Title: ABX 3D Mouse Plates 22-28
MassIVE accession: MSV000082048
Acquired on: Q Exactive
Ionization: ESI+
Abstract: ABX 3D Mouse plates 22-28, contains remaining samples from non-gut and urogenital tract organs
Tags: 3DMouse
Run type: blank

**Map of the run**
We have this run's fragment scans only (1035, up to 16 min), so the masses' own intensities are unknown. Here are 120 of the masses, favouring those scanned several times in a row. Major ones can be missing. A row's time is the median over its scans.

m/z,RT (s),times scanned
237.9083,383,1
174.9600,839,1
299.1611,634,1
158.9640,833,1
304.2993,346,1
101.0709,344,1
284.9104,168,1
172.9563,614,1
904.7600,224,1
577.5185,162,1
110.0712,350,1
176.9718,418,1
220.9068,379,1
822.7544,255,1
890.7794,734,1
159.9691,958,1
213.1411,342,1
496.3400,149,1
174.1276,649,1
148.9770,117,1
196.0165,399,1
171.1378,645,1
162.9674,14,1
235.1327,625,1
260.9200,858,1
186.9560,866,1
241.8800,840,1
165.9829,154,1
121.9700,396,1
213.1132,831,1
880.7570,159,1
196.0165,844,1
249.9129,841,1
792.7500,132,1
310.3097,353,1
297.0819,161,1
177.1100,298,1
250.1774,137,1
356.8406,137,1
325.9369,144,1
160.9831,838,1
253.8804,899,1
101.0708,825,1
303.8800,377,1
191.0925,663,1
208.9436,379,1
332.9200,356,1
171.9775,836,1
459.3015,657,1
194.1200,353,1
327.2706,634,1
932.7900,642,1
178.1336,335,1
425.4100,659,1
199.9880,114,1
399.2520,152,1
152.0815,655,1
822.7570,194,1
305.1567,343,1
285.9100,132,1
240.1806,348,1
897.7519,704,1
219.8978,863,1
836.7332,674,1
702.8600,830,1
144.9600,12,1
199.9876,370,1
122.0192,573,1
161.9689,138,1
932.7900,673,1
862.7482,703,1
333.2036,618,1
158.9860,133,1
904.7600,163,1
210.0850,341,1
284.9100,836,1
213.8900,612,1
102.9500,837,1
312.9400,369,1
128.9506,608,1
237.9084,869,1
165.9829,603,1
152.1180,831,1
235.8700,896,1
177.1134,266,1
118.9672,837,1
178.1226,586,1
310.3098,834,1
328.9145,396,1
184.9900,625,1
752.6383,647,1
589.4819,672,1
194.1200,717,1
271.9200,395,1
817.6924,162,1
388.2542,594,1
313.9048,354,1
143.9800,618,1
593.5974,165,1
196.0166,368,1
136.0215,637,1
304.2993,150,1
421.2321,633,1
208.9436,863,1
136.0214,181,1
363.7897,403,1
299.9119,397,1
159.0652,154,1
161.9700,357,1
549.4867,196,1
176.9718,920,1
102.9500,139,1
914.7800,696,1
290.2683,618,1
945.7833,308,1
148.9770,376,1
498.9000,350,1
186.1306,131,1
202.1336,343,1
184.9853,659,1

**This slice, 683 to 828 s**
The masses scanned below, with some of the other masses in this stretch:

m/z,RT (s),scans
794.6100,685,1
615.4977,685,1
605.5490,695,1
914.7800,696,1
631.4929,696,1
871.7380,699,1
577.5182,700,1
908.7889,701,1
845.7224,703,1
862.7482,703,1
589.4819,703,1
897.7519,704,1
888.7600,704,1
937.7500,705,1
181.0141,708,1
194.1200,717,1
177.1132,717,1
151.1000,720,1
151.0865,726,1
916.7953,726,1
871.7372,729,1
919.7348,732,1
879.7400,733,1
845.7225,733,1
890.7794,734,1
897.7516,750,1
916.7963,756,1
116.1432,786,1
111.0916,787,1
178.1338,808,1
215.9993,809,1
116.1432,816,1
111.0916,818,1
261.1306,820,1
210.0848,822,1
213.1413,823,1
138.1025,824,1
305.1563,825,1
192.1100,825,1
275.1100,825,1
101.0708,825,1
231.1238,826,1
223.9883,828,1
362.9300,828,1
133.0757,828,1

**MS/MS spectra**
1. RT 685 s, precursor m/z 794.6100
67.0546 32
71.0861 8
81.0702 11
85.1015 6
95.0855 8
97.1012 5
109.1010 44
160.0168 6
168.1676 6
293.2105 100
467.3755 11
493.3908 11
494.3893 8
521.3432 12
Low-mass fragments fit 109.1010 C8H13+, 97.1012 C7H13+, 95.0855 C7H11+, 85.1015 C6H13+, 81.0702 C6H9+, 71.0861 C5H11+, 67.0546 C5H7+.

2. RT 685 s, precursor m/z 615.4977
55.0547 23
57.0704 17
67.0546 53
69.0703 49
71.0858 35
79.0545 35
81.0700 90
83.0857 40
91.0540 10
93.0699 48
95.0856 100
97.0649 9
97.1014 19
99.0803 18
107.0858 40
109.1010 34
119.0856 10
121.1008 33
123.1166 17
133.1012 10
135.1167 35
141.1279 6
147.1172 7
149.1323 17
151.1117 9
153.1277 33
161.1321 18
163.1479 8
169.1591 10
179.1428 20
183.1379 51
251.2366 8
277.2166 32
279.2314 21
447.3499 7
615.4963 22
Ion C39H67O5+, likely [M+H]+ of C39H66O5; structure open. Estimated probability 0.81.
Peak assignments: 55.0547 = C4H7+; 57.0704 = C4H9+; 67.0546 = C5H7+; 69.0703 = C5H9+; 71.0858 = C5H11+; 79.0545 = C6H7+; 81.0700 = C6H9+; 83.0857 = C6H11+; 91.0540 = C7H7+; 93.0699 = C7H9+; 95.0856 = C7H11+; 97.0649 = C6H9O+; 97.1014 = C7H13+; 99.0803 = C6H11O+; 107.0858 = C8H11+; 109.1010 = C8H13+; 119.0856 = C9H11+; 121.1008 = C9H13+; 123.1166 = C9H15+; 133.1012 = C10H13+; 135.1167 = C10H15+; 141.1279 = C9H17O+; 147.1172 = C11H15+; 149.1323 = C11H17+; 151.1117 = C10H15O+; 153.1277 = C10H17O+; 161.1321 = C12H17+; 163.1479 = C12H19+; 169.1591 = C11H21O+; 179.1428 = C12H19O+; 183.1379 = C11H19O2+; 251.2366 = C17H31O+; 277.2166 = C18H29O2+; 279.2314 = C18H31O2+; 615.4963 = C39H67O5+ precursor

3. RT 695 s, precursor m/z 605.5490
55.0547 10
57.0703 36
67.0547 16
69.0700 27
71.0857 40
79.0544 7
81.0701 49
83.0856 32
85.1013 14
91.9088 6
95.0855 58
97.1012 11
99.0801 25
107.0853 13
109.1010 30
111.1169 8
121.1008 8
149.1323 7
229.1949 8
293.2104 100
Ion formula probably C39H73O4+. Estimated probability 0.83.
Peak assignments: 55.0547 = C4H7+; 57.0703 = C4H9+; 67.0547 = C5H7+; 69.0700 = C5H9+; 71.0857 = C5H11+; 79.0544 = C6H7+; 81.0701 = C6H9+; 83.0856 = C6H11+; 85.1013 = C6H13+; 95.0855 = C7H11+; 97.1012 = C7H13+; 99.0801 = C6H11O+; 107.0853 = C8H11+; 109.1010 = C8H13+; 111.1169 = C8H15+; 121.1008 = C9H13+; 149.1323 = C11H17+; 229.1949 = C17H25+; 293.2104 = C18H29O3+

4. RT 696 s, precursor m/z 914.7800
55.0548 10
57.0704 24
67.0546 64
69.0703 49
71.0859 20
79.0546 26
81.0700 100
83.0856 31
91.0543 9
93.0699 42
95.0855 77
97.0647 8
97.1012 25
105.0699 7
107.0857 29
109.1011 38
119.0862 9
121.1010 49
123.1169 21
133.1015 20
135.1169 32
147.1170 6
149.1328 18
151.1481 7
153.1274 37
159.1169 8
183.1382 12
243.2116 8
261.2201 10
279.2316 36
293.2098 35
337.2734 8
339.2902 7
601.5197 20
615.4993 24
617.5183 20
Ion C57H104NO7+, likely [M+NH4]+ of C57H100O7; structure open. Estimated probability 0.91.
Peak assignments: 55.0548 = C4H7+; 57.0704 = C4H9+; 67.0546 = C5H7+; 69.0703 = C5H9+; 71.0859 = C5H11+; 79.0546 = C6H7+; 81.0700 = C6H9+; 83.0856 = C6H11+; 91.0543 = C7H7+; 93.0699 = C7H9+; 95.0855 = C7H11+; 97.0647 = C6H9O+; 97.1012 = C7H13+; 105.0699 = C8H9+; 107.0857 = C8H11+; 109.1011 = C8H13+; 119.0862 = C9H11+; 121.1010 = C9H13+; 123.1169 = C9H15+; 133.1015 = C10H13+; 135.1169 = C10H15+; 147.1170 = C11H15+; 149.1328 = C11H17+; 151.1481 = C11H19+; 153.1274 = C10H17O+; 159.1169 = C12H15+; 183.1382 = C11H19O2+; 243.2116 = C18H27+; 261.2201 = C18H29O+; 279.2316 = C18H31O2+; 293.2098 = C18H29O3+; 337.2734 = C21H37O3+; 339.2902 = C21H39O3+; 601.5197 = C39H69O4+; 615.4993 = C39H67O5+

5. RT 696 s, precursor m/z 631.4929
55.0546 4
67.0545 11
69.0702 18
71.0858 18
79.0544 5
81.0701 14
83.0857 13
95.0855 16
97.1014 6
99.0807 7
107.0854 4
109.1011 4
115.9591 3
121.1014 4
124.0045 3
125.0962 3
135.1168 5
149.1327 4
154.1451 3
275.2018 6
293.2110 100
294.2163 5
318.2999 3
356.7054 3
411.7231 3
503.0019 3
Tentative formulas, best first: C39H67O6+ 0.87. Top candidate: [M+H]+ of C39H66O6. Under C39H67O6+: fragments: 293.2110 C18H29O3+, 275.2018 C18H27O2+, 135.1168 C10H15+, 107.0854 C8H11+, 99.0807 C6H11O+, 97.1014 C7H13+, 95.0855 C7H11+, 83.0857 C6H11+, 81.0701 C6H9+, 79.0544 C6H7+, 71.0858 C5H11+, 69.0702 C5H9+, 67.0545 C5H7+, 55.0546 C4H7+.

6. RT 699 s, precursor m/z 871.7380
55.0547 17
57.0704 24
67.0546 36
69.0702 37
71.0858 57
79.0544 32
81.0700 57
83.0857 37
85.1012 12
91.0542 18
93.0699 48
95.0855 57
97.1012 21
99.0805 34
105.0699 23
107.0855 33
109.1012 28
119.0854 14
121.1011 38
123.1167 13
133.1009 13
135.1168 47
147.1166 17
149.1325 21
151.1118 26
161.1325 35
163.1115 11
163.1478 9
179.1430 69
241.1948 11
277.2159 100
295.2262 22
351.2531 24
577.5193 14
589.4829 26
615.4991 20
Ion C55H99O7+, likely [M+H]+ of C55H98O7; structure open. Estimated probability 0.92. Likely class: Glycerolipids.
Peak assignments: 55.0547 = C4H7+; 57.0704 = C4H9+; 67.0546 = C5H7+; 69.0702 = C5H9+; 71.0858 = C5H11+; 79.0544 = C6H7+; 81.0700 = C6H9+; 83.0857 = C6H11+; 85.1012 = C6H13+; 91.0542 = C7H7+; 93.0699 = C7H9+; 95.0855 = C7H11+; 97.1012 = C7H13+; 99.0805 = C6H11O+; 105.0699 = C8H9+; 107.0855 = C8H11+; 109.1012 = C8H13+; 119.0854 = C9H11+; 121.1011 = C9H13+; 123.1167 = C9H15+; 133.1009 = C10H13+; 135.1168 = C10H15+; 147.1166 = C11H15+; 149.1325 = C11H17+; 151.1118 = C10H15O+; 161.1325 = C12H17+; 163.1115 = C11H15O+; 163.1478 = C12H19+; 179.1430 = C12H19O+; 241.1948 = C18H25+; 277.2159 = C18H29O2+; 295.2262 = C18H31O3+; 351.2531 = C21H35O4+; 577.5193 = C37H69O4+; 589.4829 = C37H65O5+; 615.4991 = C39H67O5+

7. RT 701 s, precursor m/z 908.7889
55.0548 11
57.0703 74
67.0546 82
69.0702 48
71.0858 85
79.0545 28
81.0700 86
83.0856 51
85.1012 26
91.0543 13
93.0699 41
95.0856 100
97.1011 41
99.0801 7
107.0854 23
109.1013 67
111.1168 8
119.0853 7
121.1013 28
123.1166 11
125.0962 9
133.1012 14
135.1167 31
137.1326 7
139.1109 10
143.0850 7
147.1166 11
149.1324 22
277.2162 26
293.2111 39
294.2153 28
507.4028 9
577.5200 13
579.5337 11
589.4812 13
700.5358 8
Ion formula probably C55H106NO8+. This ion alone may not settle the call. Estimated probability 0.66.
Peak assignments: 55.0548 = C4H7+; 57.0703 = C4H9+; 67.0546 = C5H7+; 69.0702 = C5H9+; 71.0858 = C5H11+; 79.0545 = C6H7+; 81.0700 = C6H9+; 83.0856 = C6H11+; 85.1012 = C6H13+; 91.0543 = C7H7+; 93.0699 = C7H9+; 95.0856 = C7H11+; 97.1011 = C7H13+; 99.0801 = C6H11O+; 107.0854 = C8H11+; 109.1013 = C8H13+; 111.1168 = C8H15+; 119.0853 = C9H11+; 121.1013 = C9H13+; 123.1166 = C9H15+; 125.0962 = C8H13O+; 133.1012 = C10H13+; 135.1167 = C10H15+; 137.1326 = C10H17+; 139.1109 = C9H15O+; 143.0850 = C11H11+; 147.1166 = C11H15+; 149.1324 = C11H17+; 277.2162 = C18H29O2+; 293.2111 = C18H29O3+; 507.4028 = C31H55O5+; 577.5200 = C37H69O4+; 579.5337 = C37H71O4+

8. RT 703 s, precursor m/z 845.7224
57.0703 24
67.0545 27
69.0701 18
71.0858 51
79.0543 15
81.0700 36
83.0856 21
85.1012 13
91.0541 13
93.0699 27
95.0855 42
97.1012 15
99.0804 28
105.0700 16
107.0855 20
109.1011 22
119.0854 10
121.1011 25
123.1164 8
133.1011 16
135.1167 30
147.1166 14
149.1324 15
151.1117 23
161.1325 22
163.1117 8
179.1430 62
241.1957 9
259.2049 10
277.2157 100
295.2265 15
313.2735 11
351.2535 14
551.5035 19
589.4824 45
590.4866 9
Ion C53H97O7+, likely [M+H]+ of C53H96O7; structure open. This ion alone may not settle the call. Estimated probability 0.82.
Peak assignments: 57.0703 = C4H9+; 67.0545 = C5H7+; 69.0701 = C5H9+; 71.0858 = C5H11+; 79.0543 = C6H7+; 81.0700 = C6H9+; 83.0856 = C6H11+; 85.1012 = C6H13+; 91.0541 = C7H7+; 93.0699 = C7H9+; 95.0855 = C7H11+; 97.1012 = C7H13+; 99.0804 = C6H11O+; 105.0700 = C8H9+; 107.0855 = C8H11+; 109.1011 = C8H13+; 119.0854 = C9H11+; 121.1011 = C9H13+; 123.1164 = C9H15+; 133.1011 = C10H13+; 135.1167 = C10H15+; 147.1166 = C11H15+; 149.1324 = C11H17+; 151.1117 = C10H15O+; 161.1325 = C12H17+; 163.1117 = C11H15O+; 179.1430 = C12H19O+; 241.1957 = C18H25+; 259.2049 = C18H27O+; 277.2157 = C18H29O2+; 295.2265 = C18H31O3+; 313.2735 = C19H37O3+; 351.2535 = C21H35O4+; 551.5035 = C35H67O4+; 589.4824 = C37H65O5+

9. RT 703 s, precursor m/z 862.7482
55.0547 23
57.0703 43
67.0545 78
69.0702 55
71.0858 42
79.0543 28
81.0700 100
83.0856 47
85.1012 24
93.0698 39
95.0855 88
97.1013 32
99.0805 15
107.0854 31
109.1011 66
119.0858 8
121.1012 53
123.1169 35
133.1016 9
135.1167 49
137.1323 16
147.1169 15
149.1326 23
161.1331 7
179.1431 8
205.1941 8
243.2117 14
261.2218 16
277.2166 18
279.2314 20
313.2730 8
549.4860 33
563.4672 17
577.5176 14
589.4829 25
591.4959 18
Ion C53H100NO7+, likely [M+NH4]+ of C53H96O7; structure open. Estimated probability 0.92.
Peak assignments: 55.0547 = C4H7+; 57.0703 = C4H9+; 67.0545 = C5H7+; 69.0702 = C5H9+; 71.0858 = C5H11+; 79.0543 = C6H7+; 81.0700 = C6H9+; 83.0856 = C6H11+; 85.1012 = C6H13+; 93.0698 = C7H9+; 95.0855 = C7H11+; 97.1013 = C7H13+; 99.0805 = C6H11O+; 107.0854 = C8H11+; 109.1011 = C8H13+; 119.0858 = C9H11+; 121.1012 = C9H13+; 123.1169 = C9H15+; 133.1016 = C10H13+; 135.1167 = C10H15+; 137.1323 = C10H17+; 147.1169 = C11H15+; 149.1326 = C11H17+; 161.1331 = C12H17+; 179.1431 = C12H19O+; 205.1941 = C15H25+; 243.2117 = C18H27+; 261.2218 = C18H29O+; 277.2166 = C18H29O2+; 279.2314 = C18H31O2+; 313.2730 = C19H37O3+; 549.4860 = C35H65O4+; 563.4672 = C35H63O5+; 577.5176 = C37H69O4+; 589.4829 = C37H65O5+; 591.4959 = C37H67O5+

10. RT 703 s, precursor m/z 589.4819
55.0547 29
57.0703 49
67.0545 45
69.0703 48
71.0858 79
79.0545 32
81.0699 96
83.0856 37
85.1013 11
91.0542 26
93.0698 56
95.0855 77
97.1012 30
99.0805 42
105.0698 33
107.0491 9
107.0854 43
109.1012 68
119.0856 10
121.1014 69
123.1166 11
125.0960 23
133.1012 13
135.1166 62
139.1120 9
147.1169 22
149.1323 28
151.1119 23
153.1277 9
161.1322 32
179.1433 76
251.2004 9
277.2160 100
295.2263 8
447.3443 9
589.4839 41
Tentative formulas, best first: C37H65O5+ 0.89. Top candidate: [M+H]+ of C37H64O5. Under C37H65O5+: assigned ions: 295.2263 C18H31O3+, 277.2160 C18H29O2+, 251.2004 C16H27O2+, 179.1433 C12H19O+, 161.1322 C12H17+, 153.1277 C10H17O+, 151.1119 C10H15O+, 149.1323 C11H17+, 147.1169 C11H15+, 139.1120 C9H15O+, 135.1166 C10H15+, 133.1012 C10H13+, 125.0960 C8H13O+, 123.1166 C9H15+, 121.1014 C9H13+, 119.0856 C9H11+, 109.1012 C8H13+, 107.0854 C8H11+, 107.0491 C7H7O+, 105.0698 C8H9+, 99.0805 C6H11O+, 97.1012 C7H13+, 95.0855 C7H11+, 93.0698 C7H9+, 91.0542 C7H7+, 85.1013 C6H13+, 83.0856 C6H11+, 81.0699 C6H9+, 79.0545 C6H7+, 71.0858 C5H11+, 69.0703 C5H9+, 67.0545 C5H7+, 57.0703 C4H9+, 55.0547 C4H7+.

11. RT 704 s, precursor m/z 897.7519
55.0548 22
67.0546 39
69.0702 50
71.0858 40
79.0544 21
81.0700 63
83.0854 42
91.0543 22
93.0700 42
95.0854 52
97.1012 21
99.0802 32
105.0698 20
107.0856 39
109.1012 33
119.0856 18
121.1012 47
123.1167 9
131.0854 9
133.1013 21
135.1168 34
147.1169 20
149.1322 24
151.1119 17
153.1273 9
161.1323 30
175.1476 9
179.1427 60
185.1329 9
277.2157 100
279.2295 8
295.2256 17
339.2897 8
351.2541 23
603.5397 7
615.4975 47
Low-mass fragments fit 161.1323 C12H17+, 151.1119 C10H15O+, 149.1322 C11H17+, 147.1169 C11H15+, 135.1168 C10H15+, 133.1013 C10H13+, 131.0854 C10H11+, 123.1167 C9H15+, 121.1012 C9H13+, 119.0856 C9H11+, 109.1012 C8H13+, 107.0856 C8H11+, 105.0698 C8H9+, 97.1012 C7H13+, 95.0854 C7H11+, 93.0700 C7H9+, 91.0543 C7H7+, 83.0854 C6H11+, 81.0700 C6H9+, 79.0544 C6H7+, 71.0858 C5H11+, 69.0702 C5H9+, 67.0546 C5H7+, 55.0548 C4H7+. Possible markers: 91.0543 (benzyl or tropylium).

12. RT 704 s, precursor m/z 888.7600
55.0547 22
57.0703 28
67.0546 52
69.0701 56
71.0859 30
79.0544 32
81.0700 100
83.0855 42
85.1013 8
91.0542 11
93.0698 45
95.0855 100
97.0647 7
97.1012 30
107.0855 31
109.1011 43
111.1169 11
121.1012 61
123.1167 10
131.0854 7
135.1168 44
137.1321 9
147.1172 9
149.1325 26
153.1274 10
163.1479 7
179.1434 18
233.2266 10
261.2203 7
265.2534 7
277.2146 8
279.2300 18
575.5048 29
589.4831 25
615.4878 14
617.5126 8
Low-mass fragments fit 163.1479 C12H19+, 153.1274 C10H17O+, 149.1325 C11H17+, 147.1172 C11H15+, 137.1321 C10H17+, 135.1168 C10H15+, 131.0854 C10H11+, 123.1167 C9H15+, 121.1012 C9H13+, 111.1169 C8H15+, 109.1011 C8H13+, 107.0855 C8H11+, 97.1012 C7H13+, 97.0647 C6H9O+, 95.0855 C7H11+, 93.0698 C7H9+, 91.0542 C7H7+, 85.1013 C6H13+, 83.0855 C6H11+, 81.0700 C6H9+, 79.0544 C6H7+, 71.0859 C5H11+, 69.0701 C5H9+, 67.0546 C5H7+, 57.0703 C4H9+, 55.0547 C4H7+.

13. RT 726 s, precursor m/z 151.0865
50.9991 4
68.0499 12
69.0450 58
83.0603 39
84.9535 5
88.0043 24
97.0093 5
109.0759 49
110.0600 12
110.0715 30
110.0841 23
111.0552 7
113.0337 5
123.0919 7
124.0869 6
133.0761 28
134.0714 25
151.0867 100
Ion C8H11N2O+, likely [M+H]+ of C8H10N2O; structure open. Estimated probability 0.96.
Peak assignments: 68.0499 = C4H6N+ loss of C4H5NO; 69.0450 = C3H5N2+ loss of C5H6O; 83.0603 = C4H7N2+ loss of C4H4O; 109.0759 = C6H9N2+ loss of C2H2O; 110.0600 = C6H8NO+ loss of C2H3N; 111.0552 = C5H7N2O+ loss of C3H4; 123.0919 = C7H11N2+ loss of CO; 133.0761 = C8H9N2+ loss of H2O; 151.0867 = C8H11N2O+ precursor
Possible structures for C8H10N2O [M+H]+ (probability): 4`-Aminoacetanilide, CC(=O)Nc1ccc(N)cc1, p=0.27; 3-Aminoacetanilide, CC(=O)Nc1cccc(N)c1, p=0.08; 2-Acetyl-3,5-dimethylpyrazine, CC(=O)c1ncc(C)nc1C, p=0.05; 2-Acetyl-3,6-dimethylpyrazine, CC(=O)c1nc(C)cnc1C, p=0.04; something else, p=0.56

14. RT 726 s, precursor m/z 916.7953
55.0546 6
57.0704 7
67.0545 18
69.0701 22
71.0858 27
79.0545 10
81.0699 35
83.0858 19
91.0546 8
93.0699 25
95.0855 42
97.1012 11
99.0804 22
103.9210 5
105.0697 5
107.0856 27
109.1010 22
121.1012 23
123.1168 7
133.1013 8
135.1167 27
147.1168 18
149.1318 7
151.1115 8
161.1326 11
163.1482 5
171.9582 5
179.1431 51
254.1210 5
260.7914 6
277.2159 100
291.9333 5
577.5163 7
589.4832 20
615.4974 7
Ion C57H106NO7+, likely [M+NH4]+ of C57H102O7; structure open. Estimated probability 0.94.
Peak assignments: 55.0546 = C4H7+; 57.0704 = C4H9+; 67.0545 = C5H7+; 69.0701 = C5H9+; 71.0858 = C5H11+; 79.0545 = C6H7+; 81.0699 = C6H9+; 83.0858 = C6H11+; 91.0546 = C7H7+; 93.0699 = C7H9+; 95.0855 = C7H11+; 97.1012 = C7H13+; 99.0804 = C6H11O+; 105.0697 = C8H9+; 107.0856 = C8H11+; 109.1010 = C8H13+; 121.1012 = C9H13+; 123.1168 = C9H15+; 133.1013 = C10H13+; 135.1167 = C10H15+; 147.1168 = C11H15+; 149.1318 = C11H17+; 151.1115 = C10H15O+; 161.1326 = C12H17+; 163.1482 = C12H19+; 179.1431 = C12H19O+; 277.2159 = C18H29O2+; 577.5163 = C37H69O4+; 589.4832 = C37H65O5+; 615.4974 = C39H67O5+

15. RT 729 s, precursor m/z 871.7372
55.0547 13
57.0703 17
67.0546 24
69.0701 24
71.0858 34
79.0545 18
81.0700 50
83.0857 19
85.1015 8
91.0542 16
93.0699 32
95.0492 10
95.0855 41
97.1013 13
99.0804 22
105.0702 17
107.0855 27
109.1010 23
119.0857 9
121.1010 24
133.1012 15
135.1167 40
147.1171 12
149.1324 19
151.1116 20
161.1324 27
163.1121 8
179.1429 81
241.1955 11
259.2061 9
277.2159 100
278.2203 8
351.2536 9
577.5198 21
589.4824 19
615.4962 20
Ion formula probably C53H100NaO7+. This ion alone may not settle the call. Estimated probability 0.57.
Peak assignments: 55.0547 = C4H7+; 57.0703 = C4H9+; 67.0546 = C5H7+; 69.0701 = C5H9+; 71.0858 = C5H11+; 79.0545 = C6H7+; 81.0700 = C6H9+; 83.0857 = C6H11+; 85.1015 = C6H13+; 91.0542 = C7H7+; 93.0699 = C7H9+; 95.0492 = C6H7O+; 95.0855 = C7H11+; 97.1013 = C7H13+; 99.0804 = C6H11O+; 105.0702 = C8H9+; 107.0855 = C8H11+; 109.1010 = C8H13+; 119.0857 = C9H11+; 121.1010 = C9H13+; 133.1012 = C10H13+; 135.1167 = C10H15+; 147.1171 = C11H15+; 149.1324 = C11H17+; 151.1116 = C10H15O+; 161.1324 = C12H17+; 163.1121 = C11H15O+; 179.1429 = C12H19O+; 241.1955 = C18H25+; 259.2061 = C18H27O+; 277.2159 = C18H29O2+; 351.2536 = C21H35O4+; 577.5198 = C37H69O4+; 615.4962 = C37H68NaO5+

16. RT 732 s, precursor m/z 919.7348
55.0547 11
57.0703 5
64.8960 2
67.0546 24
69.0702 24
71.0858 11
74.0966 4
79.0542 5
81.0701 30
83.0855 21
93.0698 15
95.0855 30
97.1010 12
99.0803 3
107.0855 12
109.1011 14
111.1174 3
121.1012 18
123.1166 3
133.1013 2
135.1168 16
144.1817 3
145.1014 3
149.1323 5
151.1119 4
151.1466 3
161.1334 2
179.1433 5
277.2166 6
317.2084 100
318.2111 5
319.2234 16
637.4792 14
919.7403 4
Ion formula probably C57H100NaO7+.
Peak assignments: 55.0547 = C4H7+; 57.0703 = C4H9+; 67.0546 = C5H7+; 69.0702 = C5H9+; 71.0858 = C5H11+; 79.0542 = C6H7+; 81.0701 = C6H9+; 83.0855 = C6H11+; 93.0698 = C7H9+; 95.0855 = C7H11+; 97.1010 = C7H13+; 107.0855 = C8H11+; 109.1011 = C8H13+; 121.1012 = C9H13+; 135.1168 = C10H15+; 149.1323 = C11H17+; 179.1433 = C12H19O+; 277.2166 = C18H29O2+; 317.2084 = C18H30NaO3+; 319.2234 = C18H32NaO3+; 637.4792 = C39H66NaO5+; 919.7403 = C57H100NaO7+ precursor

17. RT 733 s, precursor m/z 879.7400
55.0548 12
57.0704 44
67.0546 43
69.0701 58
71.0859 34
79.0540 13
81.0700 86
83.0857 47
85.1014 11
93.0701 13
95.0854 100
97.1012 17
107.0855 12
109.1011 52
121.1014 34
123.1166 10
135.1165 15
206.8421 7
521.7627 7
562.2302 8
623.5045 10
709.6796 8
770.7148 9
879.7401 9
Ion C55H100NaO6+, likely [M+Na]+ of C55H100O6; structure open. Estimated probability 0.89.
Peak assignments: 55.0548 = C4H7+; 57.0704 = C4H9+; 67.0546 = C5H7+; 69.0701 = C5H9+; 71.0859 = C5H11+; 79.0540 = C6H7+; 81.0700 = C6H9+; 83.0857 = C6H11+; 85.1014 = C6H13+; 93.0701 = C7H9+; 95.0854 = C7H11+; 97.1012 = C7H13+; 107.0855 = C8H11+; 109.1011 = C8H13+; 121.1014 = C9H13+; 123.1166 = C9H15+; 135.1165 = C10H15+; 709.6796 = C47H90NaO2+; 879.7401 = C55H100NaO6+ precursor

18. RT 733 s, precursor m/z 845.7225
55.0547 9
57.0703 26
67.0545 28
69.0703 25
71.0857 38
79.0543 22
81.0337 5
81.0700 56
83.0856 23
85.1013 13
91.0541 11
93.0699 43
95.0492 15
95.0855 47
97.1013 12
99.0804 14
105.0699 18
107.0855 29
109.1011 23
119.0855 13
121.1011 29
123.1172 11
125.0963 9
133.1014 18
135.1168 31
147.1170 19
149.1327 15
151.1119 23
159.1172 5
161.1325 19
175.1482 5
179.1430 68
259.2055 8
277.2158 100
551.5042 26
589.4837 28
Low-mass fragments fit 161.1325 C12H17+, 159.1172 C12H15+, 151.1119 C10H15O+, 149.1327 C11H17+, 147.1170 C11H15+, 135.1168 C10H15+, 133.1014 C10H13+, 125.0963 C8H13O+, 123.1172 C9H15+, 121.1011 C9H13+, 119.0855 C9H11+, 109.1011 C8H13+, 107.0855 C8H11+, 105.0699 C8H9+, 99.0804 C6H11O+, 97.1013 C7H13+, 95.0855 C7H11+, 95.0492 C6H7O+, 93.0699 C7H9+, 91.0541 C7H7+, 85.1013 C6H13+, 83.0856 C6H11+, 81.0700 C6H9+, 81.0337 C5H5O+, 79.0543 C6H7+, 71.0857 C5H11+, 69.0703 C5H9+, 67.0545 C5H7+, 57.0703 C4H9+, 55.0547 C4H7+.

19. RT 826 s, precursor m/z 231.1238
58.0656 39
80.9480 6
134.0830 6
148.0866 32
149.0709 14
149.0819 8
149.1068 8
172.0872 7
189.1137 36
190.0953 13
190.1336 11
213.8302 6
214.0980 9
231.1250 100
Ion formula probably C12H15N4O+. Estimated probability 0.84.
Peak assignments: 58.0656 = C3H8N+; 134.0830 = C8H10N2+•; 148.0866 = C8H10N3+ loss of C4H5NO; 149.0709 = C8H9N2O+ loss of C4H6N2; 149.0819 = C7H9N4+ loss of C5H6O; 149.1068 = C9H13N2+ loss of C3H2N2O; 172.0872 = C10H10N3+ loss of C2H5NO; 189.1137 = C10H13N4+ loss of C2H2O; 214.0980 = C12H12N3O+ loss of NH3; 231.1250 = C12H15N4O+ precursor

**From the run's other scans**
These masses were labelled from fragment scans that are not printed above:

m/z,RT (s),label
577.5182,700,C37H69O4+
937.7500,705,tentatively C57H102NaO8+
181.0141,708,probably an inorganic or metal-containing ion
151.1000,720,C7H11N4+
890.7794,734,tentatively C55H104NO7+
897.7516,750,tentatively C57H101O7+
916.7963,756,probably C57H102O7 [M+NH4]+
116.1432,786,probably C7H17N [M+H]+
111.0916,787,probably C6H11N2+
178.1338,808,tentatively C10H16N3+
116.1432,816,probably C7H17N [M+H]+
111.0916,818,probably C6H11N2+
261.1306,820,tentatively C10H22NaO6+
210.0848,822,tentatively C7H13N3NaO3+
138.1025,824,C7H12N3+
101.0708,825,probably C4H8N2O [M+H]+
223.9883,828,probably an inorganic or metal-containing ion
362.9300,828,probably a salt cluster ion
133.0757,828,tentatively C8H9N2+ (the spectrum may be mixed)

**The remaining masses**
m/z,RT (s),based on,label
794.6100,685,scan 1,unknown
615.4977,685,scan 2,probably C39H66O5 [M+H]+
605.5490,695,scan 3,tentatively C39H73O4+
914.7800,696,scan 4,probably C57H100O7 [M+NH4]+
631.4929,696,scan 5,unknown
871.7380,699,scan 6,probably C55H98O7 [M+H]+
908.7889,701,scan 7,tentatively C55H106NO8+
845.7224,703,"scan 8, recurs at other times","probably C53H96O7 [M+H]+ (perhaps background, or a peak's tail)"
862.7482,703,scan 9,probably C53H96O7 [M+NH4]+
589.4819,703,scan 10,unknown
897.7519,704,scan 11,unknown
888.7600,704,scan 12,unknown
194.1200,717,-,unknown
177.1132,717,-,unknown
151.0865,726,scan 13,probably C8H10N2O [M+H]+
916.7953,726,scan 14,probably C57H102O7 [M+NH4]+
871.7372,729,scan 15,tentatively C53H100NaO7+
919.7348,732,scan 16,tentatively C57H100NaO7+
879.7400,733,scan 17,probably C55H100O6 [M+Na]+
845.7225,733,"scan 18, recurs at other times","unknown (perhaps background, or a peak's tail)"
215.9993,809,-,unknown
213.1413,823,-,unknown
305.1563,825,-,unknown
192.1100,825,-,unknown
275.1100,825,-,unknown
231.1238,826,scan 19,tentatively C12H15N4O+